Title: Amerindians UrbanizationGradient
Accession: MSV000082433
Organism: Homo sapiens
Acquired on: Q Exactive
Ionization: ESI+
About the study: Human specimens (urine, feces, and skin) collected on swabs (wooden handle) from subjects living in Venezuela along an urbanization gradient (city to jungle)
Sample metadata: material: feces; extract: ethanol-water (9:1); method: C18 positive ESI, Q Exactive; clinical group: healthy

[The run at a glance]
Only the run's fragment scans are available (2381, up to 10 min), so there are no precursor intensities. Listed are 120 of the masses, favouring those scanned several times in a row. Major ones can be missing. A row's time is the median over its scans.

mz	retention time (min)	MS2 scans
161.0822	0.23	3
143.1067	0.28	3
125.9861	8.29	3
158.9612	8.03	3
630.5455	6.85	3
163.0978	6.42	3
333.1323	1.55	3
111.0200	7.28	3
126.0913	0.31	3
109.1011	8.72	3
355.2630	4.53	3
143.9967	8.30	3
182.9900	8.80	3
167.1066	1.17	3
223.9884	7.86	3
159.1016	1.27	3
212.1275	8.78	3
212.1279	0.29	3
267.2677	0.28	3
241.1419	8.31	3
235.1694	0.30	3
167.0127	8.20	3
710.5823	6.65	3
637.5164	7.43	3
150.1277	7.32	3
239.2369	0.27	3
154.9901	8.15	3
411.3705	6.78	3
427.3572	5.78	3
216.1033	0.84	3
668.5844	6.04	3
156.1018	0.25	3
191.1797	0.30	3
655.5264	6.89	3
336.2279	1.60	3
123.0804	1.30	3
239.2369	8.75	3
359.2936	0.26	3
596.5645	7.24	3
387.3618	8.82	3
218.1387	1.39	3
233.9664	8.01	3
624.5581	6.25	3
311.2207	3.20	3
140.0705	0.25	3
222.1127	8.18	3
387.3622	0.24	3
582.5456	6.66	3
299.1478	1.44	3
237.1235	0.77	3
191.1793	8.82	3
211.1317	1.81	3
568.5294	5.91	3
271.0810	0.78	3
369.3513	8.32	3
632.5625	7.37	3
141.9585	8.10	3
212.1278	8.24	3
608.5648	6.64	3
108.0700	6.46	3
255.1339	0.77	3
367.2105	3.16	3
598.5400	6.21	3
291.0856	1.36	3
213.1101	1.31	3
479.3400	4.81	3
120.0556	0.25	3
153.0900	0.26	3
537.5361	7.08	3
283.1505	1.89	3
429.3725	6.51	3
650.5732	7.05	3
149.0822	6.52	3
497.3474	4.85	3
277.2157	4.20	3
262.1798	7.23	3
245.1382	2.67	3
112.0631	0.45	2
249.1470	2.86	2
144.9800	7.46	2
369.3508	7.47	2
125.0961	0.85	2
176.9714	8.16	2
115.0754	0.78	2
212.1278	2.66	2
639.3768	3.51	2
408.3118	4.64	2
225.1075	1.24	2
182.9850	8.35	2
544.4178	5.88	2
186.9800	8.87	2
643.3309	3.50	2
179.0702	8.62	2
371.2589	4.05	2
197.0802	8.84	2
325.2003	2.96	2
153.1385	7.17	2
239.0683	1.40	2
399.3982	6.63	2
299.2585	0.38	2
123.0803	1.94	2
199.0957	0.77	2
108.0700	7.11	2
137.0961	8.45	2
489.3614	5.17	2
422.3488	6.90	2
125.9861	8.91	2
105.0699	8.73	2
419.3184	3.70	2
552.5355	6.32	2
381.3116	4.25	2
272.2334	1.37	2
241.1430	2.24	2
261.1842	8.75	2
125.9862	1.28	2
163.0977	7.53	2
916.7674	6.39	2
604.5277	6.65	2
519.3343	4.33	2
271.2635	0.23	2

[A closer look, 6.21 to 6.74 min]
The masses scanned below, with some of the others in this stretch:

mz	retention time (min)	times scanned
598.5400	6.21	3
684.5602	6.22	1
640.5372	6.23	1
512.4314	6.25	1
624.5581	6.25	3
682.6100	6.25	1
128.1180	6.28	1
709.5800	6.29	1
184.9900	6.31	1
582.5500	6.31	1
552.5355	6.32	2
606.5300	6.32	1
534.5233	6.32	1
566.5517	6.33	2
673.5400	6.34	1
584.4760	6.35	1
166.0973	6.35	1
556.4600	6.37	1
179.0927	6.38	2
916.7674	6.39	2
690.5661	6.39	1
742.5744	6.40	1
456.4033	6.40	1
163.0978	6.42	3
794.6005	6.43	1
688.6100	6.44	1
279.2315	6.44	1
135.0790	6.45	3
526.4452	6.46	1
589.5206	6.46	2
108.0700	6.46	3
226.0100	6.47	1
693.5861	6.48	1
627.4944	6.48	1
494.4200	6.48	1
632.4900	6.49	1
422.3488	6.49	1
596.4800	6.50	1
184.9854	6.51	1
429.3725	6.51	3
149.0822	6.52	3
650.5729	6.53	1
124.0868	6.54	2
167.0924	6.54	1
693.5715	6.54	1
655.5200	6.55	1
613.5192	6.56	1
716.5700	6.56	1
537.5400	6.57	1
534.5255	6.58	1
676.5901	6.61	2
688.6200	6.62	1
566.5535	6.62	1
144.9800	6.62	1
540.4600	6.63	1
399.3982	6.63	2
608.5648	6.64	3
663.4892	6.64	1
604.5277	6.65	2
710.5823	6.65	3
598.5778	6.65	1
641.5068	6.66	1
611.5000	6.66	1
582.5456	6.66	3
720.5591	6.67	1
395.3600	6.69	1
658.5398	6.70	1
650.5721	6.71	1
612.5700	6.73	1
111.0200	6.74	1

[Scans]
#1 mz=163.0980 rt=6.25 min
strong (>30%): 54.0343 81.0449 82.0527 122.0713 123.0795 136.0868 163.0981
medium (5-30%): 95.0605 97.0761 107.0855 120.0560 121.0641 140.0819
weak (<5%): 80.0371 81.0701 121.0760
The ion is C8H11N4+. Confidence 1.00.
Fragment ions:
- 163.0981 precursor
- 136.0868 C7H10N3+ (HCN lost)
- 123.0795 C6H9N3+•
- 122.0713 C6H8N3+ (C2H3N lost)
- 121.0641 C6H7N3+•
- 120.0560 C6H6N3+ (C2H5N lost)
- 97.0761 C5H9N2+ (C3H2N2 lost)
- 95.0605 C5H7N2+ (C3H4N2 lost)
- 81.0701 C6H9+ (C2H2N4 lost)
- 81.0449 C4H5N2+ (C4H6N2 lost)
- 54.0343 C3H4N+

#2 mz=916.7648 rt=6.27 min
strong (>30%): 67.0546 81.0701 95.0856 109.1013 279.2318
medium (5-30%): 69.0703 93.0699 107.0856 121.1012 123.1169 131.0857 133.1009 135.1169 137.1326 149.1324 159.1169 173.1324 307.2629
By mass alone: 173.1324 C13H17+, 159.1169 C12H15+, 149.1324 C11H17+, 137.1326 C10H17+, 131.0857 C10H11+, 123.1169 C9H15+, 109.1013 C8H13+, 107.0856 C8H11+, 95.0856 C7H11+, 93.0699 C7H9+, 81.0701 C6H9+, 69.0703 C5H9+, 67.0546 C5H7+.

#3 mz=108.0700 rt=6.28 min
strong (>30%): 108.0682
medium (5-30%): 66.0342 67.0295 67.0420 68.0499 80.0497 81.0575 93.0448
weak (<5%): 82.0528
By mass alone: 93.0448 C5H5N2+, 80.0497 C5H6N+, 68.0499 C4H6N+, 67.0295 C3H3N2+, 66.0342 C4H4N+.

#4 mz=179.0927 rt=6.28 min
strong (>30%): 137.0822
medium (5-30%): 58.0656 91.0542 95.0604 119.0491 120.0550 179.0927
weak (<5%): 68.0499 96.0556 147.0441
The ion is C8H11N4O+. Confidence 0.99.
Fragment ions:
- 179.0927 precursor
- 137.0822 C6H9N4+ (C2H2O lost)
- 96.0556 C4H6N3+ (C4H5NO lost)
- 95.0604 C5H7N2+ (C3H4N2O lost)
- 68.0499 C4H6N+
- 58.0656 C3H8N+

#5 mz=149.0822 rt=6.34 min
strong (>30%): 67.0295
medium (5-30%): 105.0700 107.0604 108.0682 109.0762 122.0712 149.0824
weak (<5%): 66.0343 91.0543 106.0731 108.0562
The ion is C7H9N4+. Confidence 1.00.
Fragment ions:
- 149.0824 precursor
- 122.0712 C6H8N3+ (HCN lost)
- 109.0762 C6H9N2+ (CN2 lost)
- 108.0682 C6H8N2+•
- 107.0604 C6H7N2+ (CH2N2 lost)
- 67.0295 C3H3N2+ (C4H6N2 lost)

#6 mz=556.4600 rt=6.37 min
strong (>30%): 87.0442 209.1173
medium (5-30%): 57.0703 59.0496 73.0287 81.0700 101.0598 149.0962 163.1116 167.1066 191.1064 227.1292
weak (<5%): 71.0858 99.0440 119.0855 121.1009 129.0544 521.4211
Likely formula C32H58O6 ([M+NH4]+, ion C32H62NO6+). Confidence 0.85.
Fragment ions:
- 521.4211 C32H57O5+ (H2O + NH3 lost)
- 227.1292 C12H19O4+
- 209.1173 C12H17O3+
- 191.1064 C12H15O2+
- 167.1066 C10H15O2+
- 163.1116 C11H15O+
- 149.0962 C10H13O+
- 129.0544 C6H9O3+
- 101.0598 C5H9O2+
- 99.0440 C5H7O2+
- 87.0442 C4H7O2+
- 81.0700 C6H9+
- 73.0287 C3H5O2+
- 71.0858 C5H11+
- 59.0496 C3H7O+
- 57.0703 C4H9+

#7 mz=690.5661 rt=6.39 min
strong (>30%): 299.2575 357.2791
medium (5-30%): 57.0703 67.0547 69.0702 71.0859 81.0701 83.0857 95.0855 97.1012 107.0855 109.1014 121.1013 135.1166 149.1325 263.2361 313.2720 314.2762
Likely formula C42H72O6 ([M+NH4]+, ion C42H76NO6+). Confidence 0.75.
Fragment ions:
- 357.2791 C24H37O2+
- 313.2720 C19H37O3+
- 299.2575 C18H35O3+
- 263.2361 C18H31O+
- 149.1325 C11H17+
- 109.1014 C8H13+
- 107.0855 C8H11+
- 97.1012 C7H13+
- 95.0855 C7H11+
- 83.0857 C6H11+
- 81.0701 C6H9+
- 71.0859 C5H11+
- 69.0702 C5H9+
- 67.0547 C5H7+
- 57.0703 C4H9+

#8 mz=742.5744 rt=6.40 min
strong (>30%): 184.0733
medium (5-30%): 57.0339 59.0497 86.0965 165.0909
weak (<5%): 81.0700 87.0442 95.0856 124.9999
[M+H]+ of PC O-34:3, C42H80NO7P (rule-based lipid annotation).
Fragment ions:
- 184.0733 C5H15NO4P+
- 165.0909 C10H13O2+
- 124.9999 C2H6O4P+
- 95.0856 C7H11+
- 86.0965 C5H12N+
- 81.0700 C6H9+
- 59.0497 C3H7O+
- 57.0339 C3H5O+

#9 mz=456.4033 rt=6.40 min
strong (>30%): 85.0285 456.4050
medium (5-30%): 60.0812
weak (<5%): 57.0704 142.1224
acylcarnitine; CAR 20:0; C27H53NO4; [M+H]+. Branching and the place of the chain on the backbone are not determined.
Fragment ions:
- 456.4050 precursor
- 85.0285 C4H5O2+
- 60.0812 C3H10N+

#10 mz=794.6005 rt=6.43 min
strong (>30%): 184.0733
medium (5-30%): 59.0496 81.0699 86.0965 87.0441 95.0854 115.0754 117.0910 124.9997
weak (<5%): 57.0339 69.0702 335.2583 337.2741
Ion formula probably C46H85NO7P+. Confidence 0.64.
Fragment ions:
- 335.2583 C21H35O3+
- 184.0733 C5H15NO4P+
- 124.9997 C2H6O4P+
- 117.0910 C6H13O2+
- 115.0754 C6H11O2+
- 95.0854 C7H11+
- 87.0441 C4H7O2+
- 86.0965 C5H12N+
- 81.0699 C6H9+
- 59.0496 C3H7O+

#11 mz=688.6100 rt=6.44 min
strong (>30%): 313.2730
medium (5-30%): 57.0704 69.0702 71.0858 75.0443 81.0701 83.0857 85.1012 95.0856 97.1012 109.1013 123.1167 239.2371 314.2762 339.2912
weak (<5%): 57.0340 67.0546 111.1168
Likely formula C40H78O7 ([M+NH4]+, ion C40H82NO7+). Confidence 0.91. Class: Glycerolipids.
Fragment ions:
- 339.2912 C21H39O3+
- 313.2730 C19H37O3+
- 239.2371 C16H31O+
- 123.1167 C9H15+
- 111.1168 C8H15+
- 109.1013 C8H13+
- 97.1012 C7H13+
- 95.0856 C7H11+
- 85.1012 C6H13+
- 83.0857 C6H11+
- 81.0701 C6H9+
- 75.0443 C3H7O2+
- 71.0858 C5H11+
- 69.0702 C5H9+
- 67.0546 C5H7+
- 57.0704 C4H9+
- 57.0340 C3H5O+
Structure candidates for C40H78O7 [M+NH4]+, most likely first:
- CCCCCCCCCCCCCCCCCC(=O)OCC(O)COCC(O)COC(=O)CCCCCCCCCCCCCCC (in silico) 0.06
- CCCCCCCCCCCCCCCCCC(=O)OCC(COC(=O)CCCCCCCCCCCCCCC)OCC(O)CO 0.04
- CCCCCCCCCCCCCCCCCC(=O)OCC(CO)OC(CO)COC(=O)CCCCCCCCCCCCCCC 0.04
- something else 0.86

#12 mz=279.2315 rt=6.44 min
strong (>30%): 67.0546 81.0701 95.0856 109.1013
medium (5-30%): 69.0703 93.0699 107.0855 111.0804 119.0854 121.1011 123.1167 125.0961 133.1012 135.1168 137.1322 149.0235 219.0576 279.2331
The ion is C18H31O2+. Confidence 1.00. Class: Fatty Acyls.
Fragment ions:
- 279.2331 precursor
- 137.1322 C10H17+
- 125.0961 C8H13O+
- 123.1167 C9H15+
- 119.0854 C9H11+
- 111.0804 C7H11O+
- 109.1013 C8H13+
- 107.0855 C8H11+
- 95.0856 C7H11+
- 93.0699 C7H9+
- 81.0701 C6H9+
- 69.0703 C5H9+
- 67.0546 C5H7+

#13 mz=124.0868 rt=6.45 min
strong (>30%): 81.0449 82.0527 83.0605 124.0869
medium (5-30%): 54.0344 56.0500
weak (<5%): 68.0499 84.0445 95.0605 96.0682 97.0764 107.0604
The ion is C6H10N3+. Confidence 1.00.
Fragment ions:
- 124.0869 precursor
- 107.0604 C6H7N2+ (NH3 lost)
- 97.0764 C5H9N2+ (HCN lost)
- 95.0605 C5H7N2+ (CH3N lost)
- 83.0605 C4H7N2+ (C2H3N lost)
- 81.0449 C4H5N2+ (C2H5N lost)
- 68.0499 C4H6N+ (C2H4N2 lost)
- 56.0500 C3H6N+ (C3H4N2 lost)
- 54.0344 C3H4N+ (C3H6N2 lost)

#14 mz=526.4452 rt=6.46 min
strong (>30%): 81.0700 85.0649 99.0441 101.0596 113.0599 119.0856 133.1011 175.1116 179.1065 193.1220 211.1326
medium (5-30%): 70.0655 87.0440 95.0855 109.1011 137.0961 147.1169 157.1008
Candidate ion formulas, none certain: C31H60NO5+ 0.75. Under C31H60NO5+: peaks explained: 211.1326 C12H19O3+, 193.1220 C12H17O2+, 179.1065 C11H15O2+, 175.1116 C12H15O+, 157.1008 C12H13+, 147.1169 C11H15+, 137.0961 C9H13O+, 119.0856 C9H11+, 113.0599 C6H9O2+, 109.1011 C8H13+, 101.0596 C5H9O2+, 99.0441 C5H7O2+, 95.0855 C7H11+, 87.0440 C4H7O2+, 85.0649 C5H9O+, 81.0700 C6H9+.

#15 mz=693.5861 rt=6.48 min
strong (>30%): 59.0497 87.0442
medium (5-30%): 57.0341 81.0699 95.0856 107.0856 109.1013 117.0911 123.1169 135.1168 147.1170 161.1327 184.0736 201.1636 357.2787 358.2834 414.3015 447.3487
By mass alone: 161.1327 C12H17+, 147.1170 C11H15+, 123.1169 C9H15+, 109.1013 C8H13+, 107.0856 C8H11+, 95.0856 C7H11+, 87.0442 C4H7O2+, 81.0699 C6H9+, 59.0497 C3H7O+, 57.0341 C3H5O+.

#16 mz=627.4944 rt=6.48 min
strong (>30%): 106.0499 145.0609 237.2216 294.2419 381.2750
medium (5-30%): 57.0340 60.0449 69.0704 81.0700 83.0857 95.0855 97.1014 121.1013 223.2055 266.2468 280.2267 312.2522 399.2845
Likely formula C35H66N2O7 ([M+H]+, ion C35H67N2O7+). Confidence 0.97.
Fragment ions:
- 399.2845 C21H39N2O5+
- 381.2750 C21H37N2O4+
- 312.2522 C18H34NO3+
- 294.2419 C18H32NO2+
- 280.2267 C17H30NO2+
- 266.2468 C17H32NO+
- 237.2216 C16H29O+
- 223.2055 C15H27O+
- 145.0609 C5H9N2O3+
- 106.0499 C3H8NO3+
- 97.1014 C7H13+
- 95.0855 C7H11+
- 83.0857 C6H11+
- 81.0700 C6H9+
- 69.0704 C5H9+
- 60.0449 C2H6NO+
- 57.0340 C3H5O+
Structure candidates for C35H66N2O7 [M+H]+, most likely first:
- NAGlySer 14:0/16:0, CCCCCCCCCCCCCC(=O)OC(CCCCCCCC)CCCCCCC(=O)NCC(=O)NC(CO)C(=O)O 0.09
- CC(C)CCCCCCCCCCC(=O)OC(CCCCCCCCCCC(C)C)CC(=O)NCC(=O)NC(CO)C(=O)O (in silico) 0.05
- CCCCCCCCCCCCCC(=O)OC(CCCCCCCCCCCCC)CC(=O)NCC(=O)NC(CO)C(=O)O (in silico) 0.03
- something else 0.83

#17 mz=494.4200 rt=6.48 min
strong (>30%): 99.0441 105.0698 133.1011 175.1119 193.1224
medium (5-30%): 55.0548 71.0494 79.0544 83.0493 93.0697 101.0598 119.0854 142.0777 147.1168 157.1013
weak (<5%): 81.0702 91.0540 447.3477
Likely formula C30H52O4 ([M+NH4]+, ion C30H56NO4+). Confidence 0.81.
Fragment ions:
- 193.1224 C12H17O2+
- 175.1119 C12H15O+
- 157.1013 C12H13+
- 147.1168 C11H15+
- 119.0854 C9H11+
- 105.0698 C8H9+
- 101.0598 C5H9O2+
- 99.0441 C5H7O2+
- 93.0697 C7H9+
- 83.0493 C5H7O+
- 79.0544 C6H7+
- 71.0494 C4H7O+
- 55.0548 C4H7+

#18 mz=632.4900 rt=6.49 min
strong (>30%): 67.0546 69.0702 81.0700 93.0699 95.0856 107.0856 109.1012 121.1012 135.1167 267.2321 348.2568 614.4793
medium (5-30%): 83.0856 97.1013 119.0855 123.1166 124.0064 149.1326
Likely formula C35H69NO6S ([M+H]+, ion C35H70NO6S+). Confidence 0.79.
Fragment ions:
- 614.4793 C35H68NO5S+ (H2O lost)
- 348.2568 C18H38NO3S+
- 267.2321 C17H31O2+
- 149.1326 C11H17+
- 124.0064 C2H6NO3S+
- 123.1166 C9H15+
- 119.0855 C9H11+
- 109.1012 C8H13+
- 107.0856 C8H11+
- 97.1013 C7H13+
- 95.0856 C7H11+
- 93.0699 C7H9+
- 83.0856 C6H11+
- 81.0700 C6H9+
- 69.0702 C5H9+
- 67.0546 C5H7+
Structure candidates for C35H69NO6S [M+H]+, most likely first:
- CC(C)CCCCCCCCCCCCC(O)C(CS(=O)(=O)O)NC(=O)CC(=O)CCCCCCCCCCCC(C)C (in silico) 0.09
- CCCCCCCC=CCCCCCCC(O)C(=O)NC(CS(=O)(=O)O)C(O)CCCCCCCCCCCCCCC (in silico) 0.03
- something else 0.88

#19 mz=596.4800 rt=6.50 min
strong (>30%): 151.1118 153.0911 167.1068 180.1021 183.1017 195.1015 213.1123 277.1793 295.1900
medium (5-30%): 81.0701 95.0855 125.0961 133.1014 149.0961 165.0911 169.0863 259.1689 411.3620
By mass alone: 95.0855 C7H11+, 81.0701 C6H9+. Candidate ion formulas, none certain: C35H67NO4P+ 0.18.

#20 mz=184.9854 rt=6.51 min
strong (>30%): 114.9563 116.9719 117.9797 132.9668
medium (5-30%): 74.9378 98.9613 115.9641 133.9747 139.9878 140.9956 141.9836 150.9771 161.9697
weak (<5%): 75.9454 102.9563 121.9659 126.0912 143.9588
Reads as inorganic or metal-containing ion. Confidence 0.80.

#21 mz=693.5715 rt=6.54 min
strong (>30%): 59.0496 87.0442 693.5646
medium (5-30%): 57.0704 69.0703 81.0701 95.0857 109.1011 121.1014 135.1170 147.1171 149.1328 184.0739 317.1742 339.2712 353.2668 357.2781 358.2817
By mass alone: 149.1328 C11H17+, 147.1171 C11H15+, 109.1011 C8H13+, 95.0857 C7H11+, 87.0442 C4H7O2+, 81.0701 C6H9+, 69.0703 C5H9+, 59.0496 C3H7O+, 57.0704 C4H9+.

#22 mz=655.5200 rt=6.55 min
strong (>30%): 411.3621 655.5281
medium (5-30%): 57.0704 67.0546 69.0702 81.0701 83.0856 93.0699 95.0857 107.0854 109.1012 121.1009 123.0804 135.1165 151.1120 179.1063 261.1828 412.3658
By mass alone: 109.1012 C8H13+, 107.0854 C8H11+, 95.0857 C7H11+, 93.0699 C7H9+, 83.0856 C6H11+, 81.0701 C6H9+, 69.0702 C5H9+, 67.0546 C5H7+, 57.0704 C4H9+.

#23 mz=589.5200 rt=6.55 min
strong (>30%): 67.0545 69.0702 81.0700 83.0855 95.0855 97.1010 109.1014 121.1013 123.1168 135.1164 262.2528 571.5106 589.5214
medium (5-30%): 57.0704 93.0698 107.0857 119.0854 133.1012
Likely formula C38H70O5 ([M+H-H2O]+, ion C38H69O4+). Confidence 0.84.
Fragment ions:
- 589.5214 precursor
- 571.5106 C38H67O3+ (H2O lost)
- 123.1168 C9H15+
- 119.0854 C9H11+
- 109.1014 C8H13+
- 107.0857 C8H11+
- 97.1010 C7H13+
- 95.0855 C7H11+
- 93.0698 C7H9+
- 83.0855 C6H11+
- 81.0700 C6H9+
- 69.0702 C5H9+
- 67.0545 C5H7+
- 57.0704 C4H9+

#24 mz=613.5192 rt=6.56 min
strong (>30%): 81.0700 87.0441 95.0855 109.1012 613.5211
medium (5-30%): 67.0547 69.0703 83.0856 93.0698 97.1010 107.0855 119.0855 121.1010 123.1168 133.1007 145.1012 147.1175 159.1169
Ion formula probably C40H69O4+.
Fragment ions:
- 613.5211 precursor
- 159.1169 C12H15+
- 147.1175 C11H15+
- 145.1012 C11H13+
- 123.1168 C9H15+
- 119.0855 C9H11+
- 109.1012 C8H13+
- 107.0855 C8H11+
- 97.1010 C7H13+
- 95.0855 C7H11+
- 93.0698 C7H9+
- 87.0441 C4H7O2+
- 83.0856 C6H11+
- 81.0700 C6H9+
- 69.0703 C5H9+
- 67.0547 C5H7+

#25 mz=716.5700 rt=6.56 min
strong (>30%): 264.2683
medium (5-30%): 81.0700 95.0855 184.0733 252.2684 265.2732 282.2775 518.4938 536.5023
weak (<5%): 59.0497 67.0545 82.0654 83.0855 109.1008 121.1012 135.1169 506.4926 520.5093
Likely the lipid HexCer 34:1;O3 (C40H77NO9, [M+H]+). Confidence 0.72.
Fragment ions:
- 536.5023 C34H66NO3+
- 518.4938 C34H64NO2+
- 282.2775 C18H36NO+
- 264.2683 C18H34N+
- 252.2684 C17H34N+
- 109.1008 C8H13+
- 95.0855 C7H11+
- 81.0700 C6H9+

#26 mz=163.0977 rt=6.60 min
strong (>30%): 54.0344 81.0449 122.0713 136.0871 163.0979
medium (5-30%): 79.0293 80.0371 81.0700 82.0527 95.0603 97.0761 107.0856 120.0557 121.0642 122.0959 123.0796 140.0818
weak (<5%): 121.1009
The ion is C8H11N4+. Confidence 1.00.
Fragment ions:
- 163.0979 precursor
- 136.0871 C7H10N3+ (HCN lost)
- 123.0796 C6H9N3+•
- 122.0713 C6H8N3+ (C2H3N lost)
- 121.0642 C6H7N3+•
- 120.0557 C6H6N3+ (C2H5N lost)
- 97.0761 C5H9N2+ (C3H2N2 lost)
- 95.0603 C5H7N2+ (C3H4N2 lost)
- 81.0700 C6H9+ (C2H2N4 lost)
- 81.0449 C4H5N2+ (C4H6N2 lost)
- 79.0293 C4H3N2+ (C4H8N2 lost)
- 54.0344 C3H4N+

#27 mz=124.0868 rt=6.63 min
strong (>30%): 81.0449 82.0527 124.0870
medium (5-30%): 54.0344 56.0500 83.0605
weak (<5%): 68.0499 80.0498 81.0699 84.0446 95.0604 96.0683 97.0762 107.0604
The ion is C6H10N3+. Confidence 1.00.
Fragment ions:
- 124.0870 precursor
- 107.0604 C6H7N2+ (NH3 lost)
- 97.0762 C5H9N2+ (HCN lost)
- 95.0604 C5H7N2+ (CH3N lost)
- 83.0605 C4H7N2+ (C2H3N lost)
- 81.0449 C4H5N2+ (C2H5N lost)
- 68.0499 C4H6N+ (C2H4N2 lost)
- 56.0500 C3H6N+ (C3H4N2 lost)
- 54.0344 C3H4N+ (C3H6N2 lost)

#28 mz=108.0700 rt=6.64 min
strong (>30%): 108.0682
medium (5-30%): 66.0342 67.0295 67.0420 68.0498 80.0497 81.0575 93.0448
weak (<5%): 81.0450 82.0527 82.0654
By mass alone: 93.0448 C5H5N2+, 81.0450 C4H5N2+, 80.0497 C5H6N+, 68.0498 C4H6N+, 67.0295 C3H3N2+, 66.0342 C4H4N+.

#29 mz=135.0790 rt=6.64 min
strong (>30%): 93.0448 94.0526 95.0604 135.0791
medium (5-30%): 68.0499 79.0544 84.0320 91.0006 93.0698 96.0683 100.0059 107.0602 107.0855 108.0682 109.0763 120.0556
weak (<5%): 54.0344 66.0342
Mass differences fit HCN to 108.0682. By mass alone: 107.0855 C8H11+, 107.0602 C6H7N2+, 95.0604 C5H7N2+, 93.0698 C7H9+, 93.0448 C5H5N2+, 79.0544 C6H7+, 68.0499 C4H6N+.

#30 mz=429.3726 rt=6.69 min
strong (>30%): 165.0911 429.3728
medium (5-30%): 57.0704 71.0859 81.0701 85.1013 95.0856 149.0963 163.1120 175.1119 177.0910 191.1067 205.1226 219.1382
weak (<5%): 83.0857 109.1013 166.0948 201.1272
The ion is C29H49O2+. Confidence 0.99.
Fragment ions:
- 429.3728 precursor
- 219.1382 C14H19O2+
- 205.1226 C13H17O2+
- 191.1067 C12H15O2+
- 177.0910 C11H13O2+
- 175.1119 C12H15O+
- 165.0911 C10H13O2+
- 163.1120 C11H15O+
- 149.0963 C10H13O+
- 95.0856 C7H11+
- 85.1013 C6H13+
- 81.0701 C6H9+
- 71.0859 C5H11+
- 57.0704 C4H9+

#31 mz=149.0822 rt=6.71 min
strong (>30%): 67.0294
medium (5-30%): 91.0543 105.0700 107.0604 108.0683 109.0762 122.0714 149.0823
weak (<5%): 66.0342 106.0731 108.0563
The ion is C7H9N4+. Confidence 1.00.
Fragment ions:
- 149.0823 precursor
- 122.0714 C6H8N3+ (HCN lost)
- 109.0762 C6H9N2+ (CN2 lost)
- 108.0683 C6H8N2+•
- 108.0563 C5H6N3+ (C2H3N lost)
- 107.0604 C6H7N2+ (CH2N2 lost)
- 67.0294 C3H3N2+ (C4H6N2 lost)
- 66.0342 C4H4N+ (C3H5N3 lost)

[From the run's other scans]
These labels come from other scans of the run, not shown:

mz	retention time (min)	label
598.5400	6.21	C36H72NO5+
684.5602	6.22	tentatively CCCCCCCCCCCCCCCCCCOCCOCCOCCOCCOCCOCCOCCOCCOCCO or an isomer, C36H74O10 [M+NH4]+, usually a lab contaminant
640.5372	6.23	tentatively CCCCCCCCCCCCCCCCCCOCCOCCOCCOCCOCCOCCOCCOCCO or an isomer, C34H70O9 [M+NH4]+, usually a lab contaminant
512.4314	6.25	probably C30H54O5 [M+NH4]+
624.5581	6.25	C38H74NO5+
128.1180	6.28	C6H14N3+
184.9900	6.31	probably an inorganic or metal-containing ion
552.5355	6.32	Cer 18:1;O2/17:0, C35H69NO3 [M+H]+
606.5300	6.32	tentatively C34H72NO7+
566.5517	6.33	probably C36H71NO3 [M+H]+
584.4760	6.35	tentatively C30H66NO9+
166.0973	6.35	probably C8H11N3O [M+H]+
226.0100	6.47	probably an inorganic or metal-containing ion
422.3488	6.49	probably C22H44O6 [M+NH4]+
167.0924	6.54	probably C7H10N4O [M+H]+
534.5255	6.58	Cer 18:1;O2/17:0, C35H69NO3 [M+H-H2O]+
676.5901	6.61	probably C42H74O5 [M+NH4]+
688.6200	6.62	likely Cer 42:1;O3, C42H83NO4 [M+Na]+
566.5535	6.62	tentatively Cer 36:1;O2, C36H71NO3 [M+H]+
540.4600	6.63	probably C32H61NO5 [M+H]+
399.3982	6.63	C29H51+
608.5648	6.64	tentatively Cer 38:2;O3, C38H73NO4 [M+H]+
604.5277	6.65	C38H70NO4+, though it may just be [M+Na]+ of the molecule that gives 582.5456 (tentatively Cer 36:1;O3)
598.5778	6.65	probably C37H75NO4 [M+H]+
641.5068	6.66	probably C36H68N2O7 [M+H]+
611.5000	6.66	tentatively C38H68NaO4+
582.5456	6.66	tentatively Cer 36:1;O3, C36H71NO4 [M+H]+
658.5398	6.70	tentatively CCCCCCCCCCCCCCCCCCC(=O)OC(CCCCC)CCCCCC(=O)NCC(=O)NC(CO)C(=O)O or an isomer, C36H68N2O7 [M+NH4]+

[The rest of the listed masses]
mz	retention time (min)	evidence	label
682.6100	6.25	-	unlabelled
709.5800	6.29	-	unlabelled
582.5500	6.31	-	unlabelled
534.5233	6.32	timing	probably [M+H-H2O]+ of the molecule that gives 552.5355 (Cer 18:1;O2/17:0)
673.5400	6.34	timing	probably [M+H]+ of the molecule that gives 690.5661 (C42H72O6)
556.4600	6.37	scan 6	probably C32H58O6 [M+NH4]+
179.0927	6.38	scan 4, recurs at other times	C8H11N4O+ (perhaps background, or a peak's tail)
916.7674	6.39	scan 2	unlabelled
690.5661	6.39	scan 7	probably C42H72O6 [M+NH4]+
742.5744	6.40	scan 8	PC O-34:3, C42H80NO7P [M+H]+
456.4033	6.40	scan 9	CAR 20:0, C27H53NO4 [M+H]+
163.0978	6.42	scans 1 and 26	C8H11N4+
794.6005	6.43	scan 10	tentatively C46H85NO7P+
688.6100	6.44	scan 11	probably C40H78O7 [M+NH4]+
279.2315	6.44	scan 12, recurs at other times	C18H31O2+ (perhaps background, or a peak's tail)
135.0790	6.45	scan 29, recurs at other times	unlabelled (perhaps background, or a peak's tail)
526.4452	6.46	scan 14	unlabelled
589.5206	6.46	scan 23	probably C38H70O5 [M+H-H2O]+
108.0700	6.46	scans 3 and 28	unlabelled
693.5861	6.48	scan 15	unlabelled
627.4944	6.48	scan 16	probably C35H66N2O7 [M+H]+
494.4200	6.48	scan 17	probably C30H52O4 [M+NH4]+
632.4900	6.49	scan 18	probably C35H69NO6S [M+H]+
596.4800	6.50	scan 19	unlabelled
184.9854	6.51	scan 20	probably an inorganic or metal-containing ion
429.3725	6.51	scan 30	C29H49O2+
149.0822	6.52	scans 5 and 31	C7H9N4+
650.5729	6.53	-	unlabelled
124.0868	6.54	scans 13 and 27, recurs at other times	C6H10N3+ (perhaps background, or a peak's tail)
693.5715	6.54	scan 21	unlabelled
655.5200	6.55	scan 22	unlabelled
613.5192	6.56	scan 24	tentatively C40H69O4+
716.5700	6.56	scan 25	likely HexCer 34:1;O3, C40H77NO9 [M+H]+
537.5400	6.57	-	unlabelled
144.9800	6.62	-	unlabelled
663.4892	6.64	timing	probably [M+Na]+ of the molecule that gives 641.5068 (C36H68N2O7)
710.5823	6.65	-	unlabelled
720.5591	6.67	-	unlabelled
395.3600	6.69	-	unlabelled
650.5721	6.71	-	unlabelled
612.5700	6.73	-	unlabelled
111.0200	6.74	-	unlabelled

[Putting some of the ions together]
- At 6.32 min, 2 masses probably come from one molecule, Cer 18:1;O2/17:0 (C35H69NO3): 552.5355 [M+H]+ and 534.5233 [M+H-H2O]+.
- At 6.39 min, 2 masses probably come from one molecule, C42H72O6: 690.5661 [M+NH4]+ and 673.5400 [M+H]+.
- At 6.66 min, 2 masses probably come from one molecule, C36H68N2O7: 641.5068 [M+H]+ and 663.4892 [M+Na]+.